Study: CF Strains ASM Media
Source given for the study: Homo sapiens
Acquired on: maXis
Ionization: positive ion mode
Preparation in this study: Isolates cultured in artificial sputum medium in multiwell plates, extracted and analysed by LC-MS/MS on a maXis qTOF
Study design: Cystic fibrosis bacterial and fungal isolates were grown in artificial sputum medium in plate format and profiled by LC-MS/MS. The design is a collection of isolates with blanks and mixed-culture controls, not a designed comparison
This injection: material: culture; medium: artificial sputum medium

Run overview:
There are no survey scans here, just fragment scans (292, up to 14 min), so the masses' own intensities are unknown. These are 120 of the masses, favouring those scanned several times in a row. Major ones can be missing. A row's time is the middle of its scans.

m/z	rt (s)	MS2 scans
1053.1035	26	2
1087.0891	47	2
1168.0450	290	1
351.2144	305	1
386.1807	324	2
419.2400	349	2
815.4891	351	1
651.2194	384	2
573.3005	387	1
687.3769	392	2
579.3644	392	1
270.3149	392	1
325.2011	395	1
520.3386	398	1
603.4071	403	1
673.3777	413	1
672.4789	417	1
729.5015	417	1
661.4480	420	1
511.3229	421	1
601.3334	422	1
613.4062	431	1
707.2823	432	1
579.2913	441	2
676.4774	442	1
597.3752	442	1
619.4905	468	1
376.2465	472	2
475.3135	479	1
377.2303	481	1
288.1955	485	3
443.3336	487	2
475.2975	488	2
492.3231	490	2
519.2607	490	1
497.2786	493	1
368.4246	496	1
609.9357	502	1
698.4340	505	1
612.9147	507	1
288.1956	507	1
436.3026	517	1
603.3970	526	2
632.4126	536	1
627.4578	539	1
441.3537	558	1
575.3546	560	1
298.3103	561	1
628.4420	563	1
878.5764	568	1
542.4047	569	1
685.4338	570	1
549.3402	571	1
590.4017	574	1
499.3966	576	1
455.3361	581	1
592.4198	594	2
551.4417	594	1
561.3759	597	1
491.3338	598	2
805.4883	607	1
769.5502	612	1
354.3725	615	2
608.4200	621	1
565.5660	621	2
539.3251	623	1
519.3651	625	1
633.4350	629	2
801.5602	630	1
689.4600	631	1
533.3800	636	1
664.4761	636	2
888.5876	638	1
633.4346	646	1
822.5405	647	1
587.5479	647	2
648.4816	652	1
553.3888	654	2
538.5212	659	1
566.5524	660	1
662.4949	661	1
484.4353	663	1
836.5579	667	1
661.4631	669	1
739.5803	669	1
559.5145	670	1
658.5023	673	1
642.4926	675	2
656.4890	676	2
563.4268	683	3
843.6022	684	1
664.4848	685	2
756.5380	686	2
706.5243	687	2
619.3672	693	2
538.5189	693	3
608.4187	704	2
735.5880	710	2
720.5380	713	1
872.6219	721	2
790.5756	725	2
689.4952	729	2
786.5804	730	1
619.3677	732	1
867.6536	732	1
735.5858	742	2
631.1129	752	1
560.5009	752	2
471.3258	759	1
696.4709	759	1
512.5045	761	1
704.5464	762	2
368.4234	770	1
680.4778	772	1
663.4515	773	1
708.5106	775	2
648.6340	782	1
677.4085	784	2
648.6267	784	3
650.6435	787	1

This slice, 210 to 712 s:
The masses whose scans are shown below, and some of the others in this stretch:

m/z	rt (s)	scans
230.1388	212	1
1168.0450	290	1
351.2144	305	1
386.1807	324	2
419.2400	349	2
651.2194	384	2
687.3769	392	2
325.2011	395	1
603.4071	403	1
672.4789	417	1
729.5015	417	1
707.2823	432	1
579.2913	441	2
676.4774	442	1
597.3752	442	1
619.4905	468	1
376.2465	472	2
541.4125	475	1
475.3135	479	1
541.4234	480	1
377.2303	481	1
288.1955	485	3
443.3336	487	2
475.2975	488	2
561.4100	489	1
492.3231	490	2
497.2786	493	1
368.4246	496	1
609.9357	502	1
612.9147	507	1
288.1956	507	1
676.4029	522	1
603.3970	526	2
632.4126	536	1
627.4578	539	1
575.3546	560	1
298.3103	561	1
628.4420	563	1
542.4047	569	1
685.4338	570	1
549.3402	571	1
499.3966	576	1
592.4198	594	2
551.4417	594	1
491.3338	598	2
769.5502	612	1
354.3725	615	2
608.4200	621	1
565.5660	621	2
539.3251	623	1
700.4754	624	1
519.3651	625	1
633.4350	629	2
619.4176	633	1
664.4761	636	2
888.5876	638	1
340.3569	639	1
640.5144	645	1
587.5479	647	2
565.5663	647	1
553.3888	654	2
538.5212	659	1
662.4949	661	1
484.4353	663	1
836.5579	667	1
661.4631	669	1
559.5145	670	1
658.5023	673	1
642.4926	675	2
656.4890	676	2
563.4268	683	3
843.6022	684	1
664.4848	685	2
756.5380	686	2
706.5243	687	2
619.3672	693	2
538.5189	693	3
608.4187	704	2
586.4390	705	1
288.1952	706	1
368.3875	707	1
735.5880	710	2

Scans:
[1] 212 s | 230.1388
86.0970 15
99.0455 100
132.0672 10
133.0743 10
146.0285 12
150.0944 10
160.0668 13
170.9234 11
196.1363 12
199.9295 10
Ion formula probably C11H20NO4+.

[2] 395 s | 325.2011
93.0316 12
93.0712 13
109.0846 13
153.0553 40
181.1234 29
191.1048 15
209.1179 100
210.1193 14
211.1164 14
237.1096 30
Ion formula probably C18H29O5+. Confidence 0.59.

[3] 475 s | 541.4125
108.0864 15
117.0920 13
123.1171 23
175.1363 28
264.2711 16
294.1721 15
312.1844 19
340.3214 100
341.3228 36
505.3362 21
Fragments with one fitting formula: 123.1171 C9H15+, 117.0920 C6H13O2+.

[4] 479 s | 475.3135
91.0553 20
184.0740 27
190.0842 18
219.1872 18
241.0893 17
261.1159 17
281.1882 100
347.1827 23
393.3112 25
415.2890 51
Fragments with one fitting formula: 91.0553 C7H7+. Commonly read as 91.0553 (benzyl or tropylium), though other structures fit.

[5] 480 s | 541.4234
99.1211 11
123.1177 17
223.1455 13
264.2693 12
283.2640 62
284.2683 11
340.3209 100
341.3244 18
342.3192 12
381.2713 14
Fragments with one fitting formula: 123.1177 C9H15+.

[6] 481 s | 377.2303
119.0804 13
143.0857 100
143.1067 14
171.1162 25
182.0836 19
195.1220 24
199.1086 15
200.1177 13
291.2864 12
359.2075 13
Fragments with one fitting formula: 143.0857 C11H11+, 119.0804 C4H11N2O2+.

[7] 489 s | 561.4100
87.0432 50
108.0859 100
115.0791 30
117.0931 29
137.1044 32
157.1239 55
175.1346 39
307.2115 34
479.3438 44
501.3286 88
Fragments with one fitting formula: 87.0432 C4H7O2+.

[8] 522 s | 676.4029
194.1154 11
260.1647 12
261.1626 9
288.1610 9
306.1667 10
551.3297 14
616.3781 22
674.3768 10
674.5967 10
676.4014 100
Losses from the precursor: C2H4O2 to 616.3781.

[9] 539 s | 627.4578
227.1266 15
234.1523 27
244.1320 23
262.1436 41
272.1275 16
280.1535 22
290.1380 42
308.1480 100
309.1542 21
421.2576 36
Ranked ion formulas (unconfirmed): C34H63N2O8+ 0.11.

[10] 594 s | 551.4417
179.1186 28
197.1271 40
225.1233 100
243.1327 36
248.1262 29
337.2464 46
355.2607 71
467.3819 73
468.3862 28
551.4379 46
Ion formula probably C32H59N2O5+. This scan alone may not settle the call. Confidence 0.74.

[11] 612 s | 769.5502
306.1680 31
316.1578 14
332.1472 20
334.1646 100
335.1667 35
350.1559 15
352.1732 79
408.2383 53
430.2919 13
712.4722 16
Ion formula probably C42H78N2O8P+. Confidence 0.51.

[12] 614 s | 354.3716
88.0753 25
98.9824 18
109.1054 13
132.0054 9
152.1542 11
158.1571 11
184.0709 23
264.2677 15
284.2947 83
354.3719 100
Likely formula C23H47NO ([M+H]+, ion C23H48NO+).

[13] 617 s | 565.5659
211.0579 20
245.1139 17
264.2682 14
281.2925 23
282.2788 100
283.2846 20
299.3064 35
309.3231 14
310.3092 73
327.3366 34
Ion formula probably C36H73N2O2+. Confidence 0.62.
Possible structures for C36H72N2O2 [M+H]+ (probability): N-[2-(hexadecanoylamino)ethyl]octadecanamide, CCCCCCCCCCCCCCCCCC(=O)NCCNC(=O)CCCCCCCCCCCCCCC, p=32% | N-[4-(hexadecanoylamino)butyl]hexadecanamide, CCCCCCCCCCCCCCCC(=O)NCCCCNC(=O)CCCCCCCCCCCCCCC, p=9% | none of these, p=59%

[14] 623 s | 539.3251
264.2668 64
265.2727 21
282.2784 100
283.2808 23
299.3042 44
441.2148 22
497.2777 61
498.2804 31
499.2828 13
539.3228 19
Losses from the precursor: C3H6 to 497.2777. Ion formula probably C31H49NaO4P+. Another ion of the same compound would help confirm this. Some main peaks are unassigned, so the spectrum may be mixed.

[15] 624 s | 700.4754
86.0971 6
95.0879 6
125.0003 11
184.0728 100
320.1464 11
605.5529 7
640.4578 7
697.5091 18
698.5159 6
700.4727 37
Fragments with one fitting formula: 86.0971 C5H12N+. Ranked ion formulas (unconfirmed): C34H71NO11P+ 0.11.

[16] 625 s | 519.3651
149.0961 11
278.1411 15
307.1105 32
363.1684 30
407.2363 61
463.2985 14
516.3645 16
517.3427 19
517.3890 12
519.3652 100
Unassigned.

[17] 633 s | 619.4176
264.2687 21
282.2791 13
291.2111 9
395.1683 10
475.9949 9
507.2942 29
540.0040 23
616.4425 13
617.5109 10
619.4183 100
Ion formula probably C34H60NaO8+.

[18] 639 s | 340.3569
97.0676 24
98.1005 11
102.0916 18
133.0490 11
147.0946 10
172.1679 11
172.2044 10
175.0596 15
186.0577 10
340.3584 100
Ion formula probably C22H46NO+. This scan alone may not settle the call.

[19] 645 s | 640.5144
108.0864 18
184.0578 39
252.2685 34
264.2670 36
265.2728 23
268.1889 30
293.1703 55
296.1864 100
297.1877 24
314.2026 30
Ion formula probably C37H70NO7+.

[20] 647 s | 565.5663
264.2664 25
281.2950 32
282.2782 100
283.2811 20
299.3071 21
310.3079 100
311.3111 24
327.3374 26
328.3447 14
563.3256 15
Tentatively N-[2-(hexadecanoylamino)ethyl]octadecanamide, CCCCCCCCCCCCCCCCCC(=O)NCCNC(=O)CCCCCCCCCCCCCCC or a related isomer (C36H72N2O2, [M+H]+). Confidence 0.67.

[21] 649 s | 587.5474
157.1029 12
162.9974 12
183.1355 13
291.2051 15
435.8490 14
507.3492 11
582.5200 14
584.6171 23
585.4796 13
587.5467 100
Comes out with scan 20, and together they fit one molecule, C36H72N2O2, as [M+H]+ there and [M+Na]+ here. The ion is then C36H72N2NaO2+.

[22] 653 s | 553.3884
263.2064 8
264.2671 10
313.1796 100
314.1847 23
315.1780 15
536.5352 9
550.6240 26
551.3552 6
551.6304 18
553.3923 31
Tentatively vitamin e succinate, Cc1c(C)c2c(c(C)c1OC(=O)CCC(=O)O)CCC(C)(CCCC(C)CCCC(C)CCCC(C)C)O2 or a related isomer (C33H54O5, [M+Na]+). Confidence 0.57.

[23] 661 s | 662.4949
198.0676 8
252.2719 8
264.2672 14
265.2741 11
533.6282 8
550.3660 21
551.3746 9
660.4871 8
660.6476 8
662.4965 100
Ion formula probably C37H69NNaO7+. Another ion of the same compound would help confirm this.

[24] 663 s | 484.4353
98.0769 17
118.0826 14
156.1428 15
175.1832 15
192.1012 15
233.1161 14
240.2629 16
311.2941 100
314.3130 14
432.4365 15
Ion formula probably C29H58NO4+.

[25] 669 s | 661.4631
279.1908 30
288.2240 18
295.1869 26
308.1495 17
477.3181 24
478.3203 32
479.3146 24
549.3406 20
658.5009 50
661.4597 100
No annotation.

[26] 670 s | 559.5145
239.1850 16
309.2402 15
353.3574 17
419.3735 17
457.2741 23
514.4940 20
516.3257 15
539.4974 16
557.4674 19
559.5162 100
Losses from the precursor: CH3NO to 514.4940. Ion formula probably C34H68N2NaO2+. Another ion of the same compound would help confirm this.

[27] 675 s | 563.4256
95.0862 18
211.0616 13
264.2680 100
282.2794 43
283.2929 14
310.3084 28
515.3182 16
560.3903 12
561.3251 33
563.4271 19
Probably HexCer 23:1;O2, C29H55NO8, as [M+NH4]+. Confidence 0.74.

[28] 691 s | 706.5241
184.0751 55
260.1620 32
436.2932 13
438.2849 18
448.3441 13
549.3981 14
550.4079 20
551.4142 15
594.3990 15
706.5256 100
Ranked ion formulas (unconfirmed): C39H73NNaO8+ 0.12.

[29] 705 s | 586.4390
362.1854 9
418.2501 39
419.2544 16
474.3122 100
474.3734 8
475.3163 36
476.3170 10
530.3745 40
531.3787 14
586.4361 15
Losses from the precursor: C4H8 to 530.3745. Likely formula C36H60NO3P ([M+H]+, ion C36H61NO3P+). Confidence 0.79. Likely class: Benzene and substituted derivatives.
Possible structures for C36H60NO3P [M+H]+ (probability): CCCCN(CCCC)P(=O)(Oc1ccc(C(C)(C)C)cc1C(C)(C)C)Oc1ccc(C(C)(C)C)cc1C(C)(C)C (in silico), p=11% | CC(C)(C)c1cc(C(C)(C)C)c(OP(N)(=O)Oc2c(C(C)(C)C)cc(C(C)(C)C)cc2C(C)(C)C)c(C(C)(C)C)c1 (in silico), p=3% | none of these, p=86%

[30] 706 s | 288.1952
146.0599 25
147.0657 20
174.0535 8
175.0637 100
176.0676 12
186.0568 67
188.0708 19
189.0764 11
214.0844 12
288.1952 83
Composition C18H26NO2+; not identified further. This scan alone may not settle the call. Confidence 0.96.

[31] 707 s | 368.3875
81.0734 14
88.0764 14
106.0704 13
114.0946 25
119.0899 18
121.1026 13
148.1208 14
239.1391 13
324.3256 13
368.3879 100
Ion formula probably C24H50NO+. This scan alone may not settle the call.

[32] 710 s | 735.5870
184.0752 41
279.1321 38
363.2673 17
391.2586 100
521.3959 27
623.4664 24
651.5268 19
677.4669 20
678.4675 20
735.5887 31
Ranked ion formulas (unconfirmed): C43H79N2O7+ 0.10.

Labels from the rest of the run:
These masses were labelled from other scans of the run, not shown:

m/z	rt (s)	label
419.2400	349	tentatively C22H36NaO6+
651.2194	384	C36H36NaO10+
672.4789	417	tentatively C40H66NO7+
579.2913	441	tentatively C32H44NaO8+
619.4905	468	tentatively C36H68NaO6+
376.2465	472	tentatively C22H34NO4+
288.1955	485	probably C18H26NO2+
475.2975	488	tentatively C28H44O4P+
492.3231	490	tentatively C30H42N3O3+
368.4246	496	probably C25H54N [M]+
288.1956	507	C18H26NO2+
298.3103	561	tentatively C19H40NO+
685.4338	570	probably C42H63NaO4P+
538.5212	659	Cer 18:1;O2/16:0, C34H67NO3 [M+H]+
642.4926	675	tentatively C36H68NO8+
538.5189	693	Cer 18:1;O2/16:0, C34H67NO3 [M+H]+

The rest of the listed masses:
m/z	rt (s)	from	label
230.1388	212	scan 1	tentatively C11H20NO4+
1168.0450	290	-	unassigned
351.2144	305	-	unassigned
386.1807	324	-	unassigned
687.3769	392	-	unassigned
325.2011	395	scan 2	tentatively C18H29O5+
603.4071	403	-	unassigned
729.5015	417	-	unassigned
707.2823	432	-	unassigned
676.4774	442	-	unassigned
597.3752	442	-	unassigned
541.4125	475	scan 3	unassigned
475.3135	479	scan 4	unassigned
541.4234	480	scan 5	unassigned
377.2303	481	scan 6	unassigned
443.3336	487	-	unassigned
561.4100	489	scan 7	unassigned
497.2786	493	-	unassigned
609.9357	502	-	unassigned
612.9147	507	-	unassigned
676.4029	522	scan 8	unassigned
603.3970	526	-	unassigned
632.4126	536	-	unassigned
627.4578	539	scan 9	unassigned
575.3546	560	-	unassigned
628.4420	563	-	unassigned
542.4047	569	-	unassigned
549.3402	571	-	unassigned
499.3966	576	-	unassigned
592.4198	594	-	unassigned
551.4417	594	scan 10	tentatively C32H59N2O5+
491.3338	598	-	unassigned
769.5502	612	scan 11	tentatively C42H78N2O8P+
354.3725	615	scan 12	probably C23H47NO [M+H]+
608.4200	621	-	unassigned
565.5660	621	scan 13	tentatively C36H73N2O2+
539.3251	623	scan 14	tentatively C31H49NaO4P+ (the spectrum may be mixed)
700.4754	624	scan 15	unassigned
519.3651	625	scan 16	unassigned
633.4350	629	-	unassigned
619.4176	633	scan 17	tentatively C34H60NaO8+
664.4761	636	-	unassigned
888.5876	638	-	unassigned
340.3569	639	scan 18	tentatively C22H46NO+
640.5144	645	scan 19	tentatively C37H70NO7+
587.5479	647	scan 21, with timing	probably [M+Na]+ of the molecule that gives 565.5663 (tentatively N-[2-(hexadecanoylamino)ethyl]octadecanamide or an isomer), usually a lab contaminant
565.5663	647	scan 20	tentatively N-[2-(hexadecanoylamino)ethyl]octadecanamide or an isomer, C36H72N2O2 [M+H]+, usually a lab contaminant
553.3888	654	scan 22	tentatively vitamin e succinate or an isomer, C33H54O5 [M+Na]+
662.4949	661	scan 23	tentatively C37H69NNaO7+
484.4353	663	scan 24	tentatively C29H58NO4+
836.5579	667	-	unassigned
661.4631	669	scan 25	unassigned
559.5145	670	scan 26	tentatively C34H68N2NaO2+
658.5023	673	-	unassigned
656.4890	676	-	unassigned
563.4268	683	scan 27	likely HexCer 23:1;O2, C29H55NO8 [M+NH4]+
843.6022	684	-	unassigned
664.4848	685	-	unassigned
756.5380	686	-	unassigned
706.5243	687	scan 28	unassigned
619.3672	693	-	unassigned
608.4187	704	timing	probably [M+Na]+ of the molecule that gives 586.4390 (C36H60NO3P)
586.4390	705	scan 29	probably C36H60NO3P [M+H]+
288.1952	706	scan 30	probably C18H26NO2+
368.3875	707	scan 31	tentatively C24H50NO+
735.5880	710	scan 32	unassigned

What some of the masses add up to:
- At 647 s, 2 masses probably come from one molecule, tentatively N-[2-(hexadecanoylamino)ethyl]octadecanamide or an isomer (C36H72N2O2), usually a lab contaminant: 565.5663 [M+H]+ and 587.5479 [M+Na]+.
- At 705 s, 2 masses probably come from one molecule, C36H60NO3P: 586.4390 [M+H]+ and 608.4187 [M+Na]+.